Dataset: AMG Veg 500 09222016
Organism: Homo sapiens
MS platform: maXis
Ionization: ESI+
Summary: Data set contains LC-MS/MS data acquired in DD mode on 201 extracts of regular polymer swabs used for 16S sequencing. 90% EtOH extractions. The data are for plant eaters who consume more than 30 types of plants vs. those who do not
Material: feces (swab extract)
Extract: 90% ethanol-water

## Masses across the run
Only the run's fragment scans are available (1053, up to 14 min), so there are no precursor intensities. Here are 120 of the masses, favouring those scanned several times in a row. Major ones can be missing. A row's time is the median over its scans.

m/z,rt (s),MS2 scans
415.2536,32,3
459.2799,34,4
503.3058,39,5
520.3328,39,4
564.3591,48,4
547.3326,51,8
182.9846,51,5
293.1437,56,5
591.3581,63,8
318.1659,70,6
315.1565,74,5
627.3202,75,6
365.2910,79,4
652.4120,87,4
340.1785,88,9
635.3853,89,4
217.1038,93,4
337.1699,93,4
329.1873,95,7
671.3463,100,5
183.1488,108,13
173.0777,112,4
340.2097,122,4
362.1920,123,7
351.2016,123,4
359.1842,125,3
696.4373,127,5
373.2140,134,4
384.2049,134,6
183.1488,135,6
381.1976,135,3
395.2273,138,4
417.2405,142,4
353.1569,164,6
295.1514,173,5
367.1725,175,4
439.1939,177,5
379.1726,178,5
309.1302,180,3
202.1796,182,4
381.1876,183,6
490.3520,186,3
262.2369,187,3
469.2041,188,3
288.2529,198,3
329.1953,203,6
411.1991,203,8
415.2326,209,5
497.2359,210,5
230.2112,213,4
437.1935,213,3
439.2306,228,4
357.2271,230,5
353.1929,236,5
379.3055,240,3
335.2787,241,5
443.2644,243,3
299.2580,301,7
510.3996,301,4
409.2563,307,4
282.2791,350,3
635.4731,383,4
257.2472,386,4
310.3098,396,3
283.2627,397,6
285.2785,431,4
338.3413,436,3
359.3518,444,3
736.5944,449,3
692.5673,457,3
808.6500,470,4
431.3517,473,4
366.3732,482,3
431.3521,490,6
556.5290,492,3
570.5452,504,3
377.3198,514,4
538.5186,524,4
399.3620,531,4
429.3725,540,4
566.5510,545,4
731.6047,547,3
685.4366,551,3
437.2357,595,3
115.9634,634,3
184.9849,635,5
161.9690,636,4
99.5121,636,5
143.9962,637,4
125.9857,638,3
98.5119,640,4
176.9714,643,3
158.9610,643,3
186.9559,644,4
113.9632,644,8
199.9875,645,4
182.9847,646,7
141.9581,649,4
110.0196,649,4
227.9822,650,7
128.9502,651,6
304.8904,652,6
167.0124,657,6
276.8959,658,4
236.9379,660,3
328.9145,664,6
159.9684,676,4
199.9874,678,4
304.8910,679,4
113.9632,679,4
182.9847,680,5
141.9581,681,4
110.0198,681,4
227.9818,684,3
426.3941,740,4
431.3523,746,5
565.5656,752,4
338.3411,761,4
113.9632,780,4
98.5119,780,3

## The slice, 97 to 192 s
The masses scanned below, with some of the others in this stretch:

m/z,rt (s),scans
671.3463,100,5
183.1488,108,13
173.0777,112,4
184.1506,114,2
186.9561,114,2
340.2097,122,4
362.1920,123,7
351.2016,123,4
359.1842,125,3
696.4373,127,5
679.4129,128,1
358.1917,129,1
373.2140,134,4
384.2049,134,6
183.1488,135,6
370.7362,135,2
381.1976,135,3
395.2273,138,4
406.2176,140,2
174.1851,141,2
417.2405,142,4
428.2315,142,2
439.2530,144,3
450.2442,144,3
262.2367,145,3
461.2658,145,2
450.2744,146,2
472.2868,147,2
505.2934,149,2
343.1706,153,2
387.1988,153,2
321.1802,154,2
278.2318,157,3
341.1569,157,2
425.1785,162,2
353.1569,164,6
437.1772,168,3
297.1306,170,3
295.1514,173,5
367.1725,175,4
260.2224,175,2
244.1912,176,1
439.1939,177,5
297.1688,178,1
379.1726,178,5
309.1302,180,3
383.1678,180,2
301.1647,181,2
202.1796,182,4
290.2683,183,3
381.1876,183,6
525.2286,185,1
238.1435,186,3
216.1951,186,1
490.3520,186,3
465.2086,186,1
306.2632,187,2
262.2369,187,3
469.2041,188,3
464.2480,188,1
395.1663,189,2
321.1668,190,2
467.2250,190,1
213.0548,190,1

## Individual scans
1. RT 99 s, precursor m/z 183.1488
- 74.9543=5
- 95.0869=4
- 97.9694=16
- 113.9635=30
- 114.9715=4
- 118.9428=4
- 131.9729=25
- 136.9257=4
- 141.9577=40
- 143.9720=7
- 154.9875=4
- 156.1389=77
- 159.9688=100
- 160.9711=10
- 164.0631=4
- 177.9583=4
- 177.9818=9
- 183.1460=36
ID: Tentative composition C10H19N2O+. This ion alone may not settle the call. Much of the strong signal is not assigned to this ion.

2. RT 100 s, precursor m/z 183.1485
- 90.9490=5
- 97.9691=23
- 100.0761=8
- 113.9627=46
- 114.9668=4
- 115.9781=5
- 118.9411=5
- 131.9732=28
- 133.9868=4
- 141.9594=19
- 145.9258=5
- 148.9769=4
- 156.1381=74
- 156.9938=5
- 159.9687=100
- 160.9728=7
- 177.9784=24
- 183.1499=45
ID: C10H19N2O+; most likely C10H18N2O as [M+H]+. No structure assigned. Much of the strong signal is not assigned to this ion.

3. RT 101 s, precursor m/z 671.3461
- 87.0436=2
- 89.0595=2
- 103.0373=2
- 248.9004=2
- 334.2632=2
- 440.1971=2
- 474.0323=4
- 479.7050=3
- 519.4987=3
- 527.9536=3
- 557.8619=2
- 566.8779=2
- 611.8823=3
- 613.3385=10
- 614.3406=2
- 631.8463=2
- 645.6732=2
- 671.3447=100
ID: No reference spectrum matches. Formula: undetermined. Fragments with one fitting formula: 89.0595 C4H9O2+, 87.0436 C4H7O2+.

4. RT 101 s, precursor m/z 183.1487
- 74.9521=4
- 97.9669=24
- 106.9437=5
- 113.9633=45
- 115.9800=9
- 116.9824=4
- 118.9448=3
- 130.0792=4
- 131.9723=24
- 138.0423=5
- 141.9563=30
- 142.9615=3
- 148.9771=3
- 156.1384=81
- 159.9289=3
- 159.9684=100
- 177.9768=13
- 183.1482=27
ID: C10H19N2O+; most likely C10H18N2O as [M+H]+. No structure assigned. Much of the strong signal is not assigned to this ion.

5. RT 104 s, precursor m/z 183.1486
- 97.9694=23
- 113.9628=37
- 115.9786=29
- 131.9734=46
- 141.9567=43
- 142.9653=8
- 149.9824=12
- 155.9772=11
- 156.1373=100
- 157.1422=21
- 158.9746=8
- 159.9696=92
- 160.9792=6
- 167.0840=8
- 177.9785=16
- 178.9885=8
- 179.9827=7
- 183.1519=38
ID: C10H19N2O+; most likely C10H18N2O as [M+H]+. No structure assigned. Much of the strong signal is not assigned to this ion.

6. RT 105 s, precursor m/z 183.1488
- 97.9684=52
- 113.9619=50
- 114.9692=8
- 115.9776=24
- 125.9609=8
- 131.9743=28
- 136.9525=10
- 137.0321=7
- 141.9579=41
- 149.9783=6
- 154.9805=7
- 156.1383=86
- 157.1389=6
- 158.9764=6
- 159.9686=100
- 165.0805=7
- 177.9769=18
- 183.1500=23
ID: C10H19N2O+; most likely C10H18N2O as [M+H]+. No structure assigned. Much of the strong signal is not assigned to this ion.

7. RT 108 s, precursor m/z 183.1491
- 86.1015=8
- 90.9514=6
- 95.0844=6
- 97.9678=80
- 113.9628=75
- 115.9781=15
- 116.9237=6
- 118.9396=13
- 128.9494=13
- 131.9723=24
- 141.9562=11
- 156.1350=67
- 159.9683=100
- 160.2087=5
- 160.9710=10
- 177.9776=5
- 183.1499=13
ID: Likely inorganic or metal-containing ion. A better scan would help confirm this. (p = 0.78)

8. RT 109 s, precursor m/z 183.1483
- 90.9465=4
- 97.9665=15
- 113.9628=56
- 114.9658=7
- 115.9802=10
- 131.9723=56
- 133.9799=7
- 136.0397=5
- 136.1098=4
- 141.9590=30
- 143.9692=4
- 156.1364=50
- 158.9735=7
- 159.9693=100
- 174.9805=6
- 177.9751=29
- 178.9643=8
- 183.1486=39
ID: Likely inorganic or metal-containing ion. A better scan would help confirm this. (p = 0.65)

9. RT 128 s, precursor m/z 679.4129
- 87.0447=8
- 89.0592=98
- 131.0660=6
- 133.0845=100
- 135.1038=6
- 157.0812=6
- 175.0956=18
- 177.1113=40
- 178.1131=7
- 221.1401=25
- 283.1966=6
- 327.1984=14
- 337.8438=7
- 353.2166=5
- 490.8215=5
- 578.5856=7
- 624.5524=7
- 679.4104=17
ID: Likely HO-PEG15-OH, OCCOCCOCCOCCOCCOCCOCCOCCOCCOCCOCCOCCOCCOCCOCCO (C30H62O16, [M+H]+). A better scan would help confirm this. (p = 0.84).
Structure candidates for C30H62O16 [M+H]+, most likely first:
  HO-PEG15-OH, OCCOCCOCCOCCOCCOCCOCCOCCOCCOCCOCCOCCOCCOCCOCCO, p=84%
  none of these, p=16%
Peak formulas, by exact mass:
  679.4104 precursor
  353.2166 C16H33O8+
  177.1113 C8H17O4+
  175.0956 C8H15O4+
  133.0845 C6H13O3+
  89.0592 C4H9O2+
  87.0447 C4H7O2+

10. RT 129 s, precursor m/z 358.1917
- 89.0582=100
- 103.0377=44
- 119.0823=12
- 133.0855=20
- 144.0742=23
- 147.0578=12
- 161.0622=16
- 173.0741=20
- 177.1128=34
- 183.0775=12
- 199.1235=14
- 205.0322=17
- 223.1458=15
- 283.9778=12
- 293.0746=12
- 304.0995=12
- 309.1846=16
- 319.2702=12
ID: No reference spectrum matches. Formula: undetermined. Fragments with one fitting formula: 133.0855 C6H13O3+.

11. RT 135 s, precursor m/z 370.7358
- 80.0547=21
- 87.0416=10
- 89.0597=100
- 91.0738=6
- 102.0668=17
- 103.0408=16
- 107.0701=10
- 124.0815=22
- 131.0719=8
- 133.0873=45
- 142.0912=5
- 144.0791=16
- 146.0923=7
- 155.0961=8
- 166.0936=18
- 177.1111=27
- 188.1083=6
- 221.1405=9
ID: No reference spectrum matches. Formula: undetermined. Fragments with one fitting formula: 107.0701 C4H11O3+, 89.0597 C4H9O2+.

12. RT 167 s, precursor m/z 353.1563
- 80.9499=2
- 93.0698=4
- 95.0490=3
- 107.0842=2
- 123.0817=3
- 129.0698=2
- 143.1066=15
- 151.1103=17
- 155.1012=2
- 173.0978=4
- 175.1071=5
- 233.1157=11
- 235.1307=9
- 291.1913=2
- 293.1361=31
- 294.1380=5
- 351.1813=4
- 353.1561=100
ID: The ion is C16H26NaO7+. (p = 0.91).
Peak formulas, by exact mass:
  353.1561 precursor
  293.1361 C16H21O5+
  233.1157 C14H17O3+
  151.1103 C10H15O+
  143.1066 C8H15O2+
  129.0698 C10H9+
  107.0842 C8H11+
  95.0490 C6H7O+
  93.0698 C7H9+

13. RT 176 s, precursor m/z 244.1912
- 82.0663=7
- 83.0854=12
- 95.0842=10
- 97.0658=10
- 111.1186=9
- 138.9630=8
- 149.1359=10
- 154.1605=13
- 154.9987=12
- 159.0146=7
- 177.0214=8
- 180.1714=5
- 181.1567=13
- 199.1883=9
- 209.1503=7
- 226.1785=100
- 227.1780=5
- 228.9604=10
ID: The ion is C13H26NO3+. (p = 0.91).
Structure candidates for C13H25NO3 [M+H]+, most likely first:
  N-Undecanoylglycine, CCCCCCCCCCC(=O)NCC(=O)O, p=13%
  none of these, p=87%
Peak formulas, by exact mass:
  226.1785 C13H24NO2+ (loss of H2O)
  95.0842 C7H11+
  83.0854 C6H11+

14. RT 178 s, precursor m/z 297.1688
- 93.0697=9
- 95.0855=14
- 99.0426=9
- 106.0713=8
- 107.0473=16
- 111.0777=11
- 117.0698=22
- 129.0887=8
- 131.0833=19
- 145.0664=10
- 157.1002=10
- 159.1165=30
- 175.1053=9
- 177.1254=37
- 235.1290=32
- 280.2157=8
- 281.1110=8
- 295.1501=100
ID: Tentative composition C16H25O5+. May be an in-source fragment. Much of the strong signal is not assigned to this ion.

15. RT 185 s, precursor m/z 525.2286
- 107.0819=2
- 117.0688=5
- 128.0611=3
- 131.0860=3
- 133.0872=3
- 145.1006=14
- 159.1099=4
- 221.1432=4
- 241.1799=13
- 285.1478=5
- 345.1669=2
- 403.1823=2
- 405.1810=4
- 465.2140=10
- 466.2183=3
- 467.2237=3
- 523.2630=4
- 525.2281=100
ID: Tentative composition C24H38NaO11+. A better scan would help confirm this.

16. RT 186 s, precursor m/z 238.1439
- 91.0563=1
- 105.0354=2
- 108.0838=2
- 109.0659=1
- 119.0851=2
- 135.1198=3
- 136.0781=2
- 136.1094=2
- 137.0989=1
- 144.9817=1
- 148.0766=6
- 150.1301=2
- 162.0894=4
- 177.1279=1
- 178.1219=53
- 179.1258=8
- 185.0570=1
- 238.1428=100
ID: C13H20NO3+; most likely C13H19NO3 as [M+H]+. No structure assigned. A better scan would help confirm this. (p = 0.83).
Peak formulas, by exact mass:
  238.1428 precursor
  178.1219 C11H16NO+ (loss of C2H4O2)
  119.0851 C9H11+

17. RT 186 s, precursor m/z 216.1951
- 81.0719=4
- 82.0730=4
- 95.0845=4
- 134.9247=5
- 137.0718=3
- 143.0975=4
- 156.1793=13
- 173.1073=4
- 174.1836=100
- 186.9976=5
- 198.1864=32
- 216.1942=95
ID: C12H26NO2+; most likely C12H25NO2 as [M+H]+. No structure assigned. A better scan would help confirm this. (p = 0.90).
Structure candidates for C12H25NO2 [M+H]+, most likely first:
  CC(=O)NCCCCCCCCCCO (in silico), p=13%
  CCCCCCCCN(CCO)C(C)=O (in silico), p=4%
  none of these, p=83%
Peak formulas, by exact mass:
  216.1942 precursor
  174.1836 C10H24NO+ (loss of C2H2O)
  95.0845 C7H11+

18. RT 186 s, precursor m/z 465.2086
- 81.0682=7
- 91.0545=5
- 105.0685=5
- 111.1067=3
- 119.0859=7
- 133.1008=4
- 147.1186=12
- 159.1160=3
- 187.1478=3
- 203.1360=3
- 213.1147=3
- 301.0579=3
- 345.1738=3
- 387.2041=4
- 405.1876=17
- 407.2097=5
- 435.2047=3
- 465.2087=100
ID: Tentative composition C22H34NaO9+.

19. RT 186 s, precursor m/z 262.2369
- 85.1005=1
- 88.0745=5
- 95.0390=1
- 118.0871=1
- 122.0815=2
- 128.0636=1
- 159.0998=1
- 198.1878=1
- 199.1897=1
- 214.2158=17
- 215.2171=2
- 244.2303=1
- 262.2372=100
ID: C14H32NO3+; most likely C14H31NO3 as [M+H]+. No structure assigned. A better scan would help confirm this. (p = 0.74).
Peak formulas, by exact mass:
  262.2372 precursor
  214.2158 C13H28NO+ (loss of CH4O2)
  122.0815 C4H12NO3+
  88.0745 C4H10NO+
  85.1005 C6H13+

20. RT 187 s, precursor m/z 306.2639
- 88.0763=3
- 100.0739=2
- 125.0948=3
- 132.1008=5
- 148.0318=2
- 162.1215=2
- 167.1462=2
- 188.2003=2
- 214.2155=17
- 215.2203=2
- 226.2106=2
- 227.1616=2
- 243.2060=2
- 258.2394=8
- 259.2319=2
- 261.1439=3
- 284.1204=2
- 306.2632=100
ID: Tentative composition C16H36NO4+.

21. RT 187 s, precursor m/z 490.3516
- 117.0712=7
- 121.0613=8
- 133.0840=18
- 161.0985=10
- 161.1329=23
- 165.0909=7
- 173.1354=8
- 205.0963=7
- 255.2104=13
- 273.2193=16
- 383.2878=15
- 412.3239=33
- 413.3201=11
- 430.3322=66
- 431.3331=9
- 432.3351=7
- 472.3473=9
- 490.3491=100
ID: Tentative composition C29H48NO5+.

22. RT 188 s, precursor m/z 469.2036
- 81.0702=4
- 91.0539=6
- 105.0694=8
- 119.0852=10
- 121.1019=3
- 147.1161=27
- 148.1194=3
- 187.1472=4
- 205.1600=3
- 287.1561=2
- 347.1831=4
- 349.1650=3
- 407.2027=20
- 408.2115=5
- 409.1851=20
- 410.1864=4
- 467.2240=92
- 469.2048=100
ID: Tentative composition C21H34NaO10+. This ion alone may not settle the call.

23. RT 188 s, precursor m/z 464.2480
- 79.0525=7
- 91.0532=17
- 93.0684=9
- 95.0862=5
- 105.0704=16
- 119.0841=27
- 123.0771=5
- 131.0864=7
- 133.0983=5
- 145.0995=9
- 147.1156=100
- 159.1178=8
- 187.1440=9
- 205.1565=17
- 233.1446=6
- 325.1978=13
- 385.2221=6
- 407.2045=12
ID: Tentative composition C21H38NO10+. The call may need more than this one scan. (p = 0.54).
Peak formulas, by exact mass:
  385.2221 C20H33O7+ (loss of CH5NO3)
  147.1156 C11H15+
  119.0841 C9H11+
  105.0704 C8H9+
  91.0532 C7H7+

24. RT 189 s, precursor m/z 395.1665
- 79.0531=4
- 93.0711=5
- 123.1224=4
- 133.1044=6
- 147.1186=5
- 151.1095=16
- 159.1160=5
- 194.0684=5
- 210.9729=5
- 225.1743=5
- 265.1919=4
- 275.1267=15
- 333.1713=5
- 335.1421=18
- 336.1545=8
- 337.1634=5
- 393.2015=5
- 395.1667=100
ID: Tentative composition C18H28NaO8+.

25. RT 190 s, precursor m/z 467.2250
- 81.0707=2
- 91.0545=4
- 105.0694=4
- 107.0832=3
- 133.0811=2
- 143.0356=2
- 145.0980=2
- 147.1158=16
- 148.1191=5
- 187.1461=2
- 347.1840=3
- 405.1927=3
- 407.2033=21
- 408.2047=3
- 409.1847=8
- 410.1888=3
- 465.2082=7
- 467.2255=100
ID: Tentative composition C22H36NaO9+. (p = 0.83).
Peak formulas, by exact mass:
  467.2255 precursor
  407.2033 C20H32NaO7+ (loss of C2H4O2)
  347.1840 C20H27O5+
  147.1158 C11H15+
  105.0694 C8H9+
  91.0545 C7H7+

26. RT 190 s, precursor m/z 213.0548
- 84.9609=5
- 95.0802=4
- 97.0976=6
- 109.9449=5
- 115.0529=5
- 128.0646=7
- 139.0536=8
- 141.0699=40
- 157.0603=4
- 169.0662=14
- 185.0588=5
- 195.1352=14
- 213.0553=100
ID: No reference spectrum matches. Formula: undetermined. Mass differences fit CO to 185.0588, C2H2O3 to 139.0536. Fragments with one fitting formula: 141.0699 C11H9+.

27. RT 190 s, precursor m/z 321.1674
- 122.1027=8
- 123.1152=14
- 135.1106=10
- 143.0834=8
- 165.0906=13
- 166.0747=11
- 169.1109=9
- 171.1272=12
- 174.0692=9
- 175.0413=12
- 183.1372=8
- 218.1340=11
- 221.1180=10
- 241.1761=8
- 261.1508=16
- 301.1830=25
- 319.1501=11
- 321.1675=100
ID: Tentative composition C16H26NaO5+. A better scan would help confirm this.

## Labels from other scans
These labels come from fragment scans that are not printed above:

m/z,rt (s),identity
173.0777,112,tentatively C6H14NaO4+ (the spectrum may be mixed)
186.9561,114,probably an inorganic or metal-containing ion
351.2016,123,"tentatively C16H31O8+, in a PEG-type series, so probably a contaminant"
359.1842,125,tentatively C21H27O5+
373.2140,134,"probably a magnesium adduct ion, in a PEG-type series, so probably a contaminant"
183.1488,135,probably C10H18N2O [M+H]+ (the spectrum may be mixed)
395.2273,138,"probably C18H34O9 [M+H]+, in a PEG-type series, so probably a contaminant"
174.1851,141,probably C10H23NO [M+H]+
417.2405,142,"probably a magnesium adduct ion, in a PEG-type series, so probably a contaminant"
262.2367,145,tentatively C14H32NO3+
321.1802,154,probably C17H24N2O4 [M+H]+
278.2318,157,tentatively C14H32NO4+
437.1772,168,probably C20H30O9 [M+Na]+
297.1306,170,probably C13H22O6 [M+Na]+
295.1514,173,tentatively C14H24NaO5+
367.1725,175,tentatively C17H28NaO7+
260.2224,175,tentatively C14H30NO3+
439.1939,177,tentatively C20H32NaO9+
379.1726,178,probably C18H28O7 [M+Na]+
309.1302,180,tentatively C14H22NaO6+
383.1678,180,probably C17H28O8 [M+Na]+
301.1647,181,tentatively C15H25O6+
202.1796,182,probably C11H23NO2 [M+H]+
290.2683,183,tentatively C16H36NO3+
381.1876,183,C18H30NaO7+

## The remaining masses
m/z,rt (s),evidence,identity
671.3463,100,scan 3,unlabelled
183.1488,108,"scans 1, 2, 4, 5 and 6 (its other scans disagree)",probably C10H18N2O [M+H]+ (the spectrum may be mixed)
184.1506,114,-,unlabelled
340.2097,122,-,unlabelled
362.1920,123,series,"likely an ethoxylated polymer, in a series 44.026 Da apart in neutral mass"
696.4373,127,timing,"probably [M+NH4]+ of the molecule that gives 679.4129 (likely HO-PEG15-OH), usually a lab contaminant"
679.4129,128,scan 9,"likely HO-PEG15-OH, C30H62O16 [M+H]+, usually a lab contaminant"
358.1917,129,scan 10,unlabelled
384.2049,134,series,"likely an ethoxylated polymer, in a series 44.026 Da apart in neutral mass"
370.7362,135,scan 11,unlabelled
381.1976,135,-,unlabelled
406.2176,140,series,"likely an ethoxylated polymer, in a series 44.026 Da apart in neutral mass"
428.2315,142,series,"likely an ethoxylated polymer, in a series 44.026 Da apart in neutral mass"
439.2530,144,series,"likely an ethoxylated polymer, in a series 44.026 Da apart in neutral mass"
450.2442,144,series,"likely an ethoxylated polymer, in a series 44.026 Da apart in neutral mass"
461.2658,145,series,"likely an ethoxylated polymer, in a series 44.026 Da apart in neutral mass"
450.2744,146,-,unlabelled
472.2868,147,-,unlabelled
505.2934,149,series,"likely an ethoxylated polymer, in a series 44.026 Da apart in neutral mass"
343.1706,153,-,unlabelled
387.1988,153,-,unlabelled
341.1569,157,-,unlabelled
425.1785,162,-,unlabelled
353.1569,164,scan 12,C16H26NaO7+
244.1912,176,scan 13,C13H26NO3+
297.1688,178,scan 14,tentatively C16H25O5+ (the spectrum may be mixed)
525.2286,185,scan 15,tentatively C24H38NaO11+
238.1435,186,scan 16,probably C13H19NO3 [M+H]+
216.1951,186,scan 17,probably C12H25NO2 [M+H]+
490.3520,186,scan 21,tentatively C29H48NO5+
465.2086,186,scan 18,tentatively C22H34NaO9+
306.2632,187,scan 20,tentatively C16H36NO4+
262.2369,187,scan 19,probably C14H31NO3 [M+H]+
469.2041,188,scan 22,tentatively C21H34NaO10+
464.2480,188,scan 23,tentatively C21H38NO10+
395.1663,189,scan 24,tentatively C18H28NaO8+
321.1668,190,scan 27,tentatively C16H26NaO5+
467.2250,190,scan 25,tentatively C22H36NaO9+
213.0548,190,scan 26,unlabelled

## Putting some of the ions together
- At 128 s, 2 masses probably come from one molecule, likely HO-PEG15-OH (C30H62O16), usually a lab contaminant: 679.4129 [M+H]+ and 696.4373 [M+NH4]+.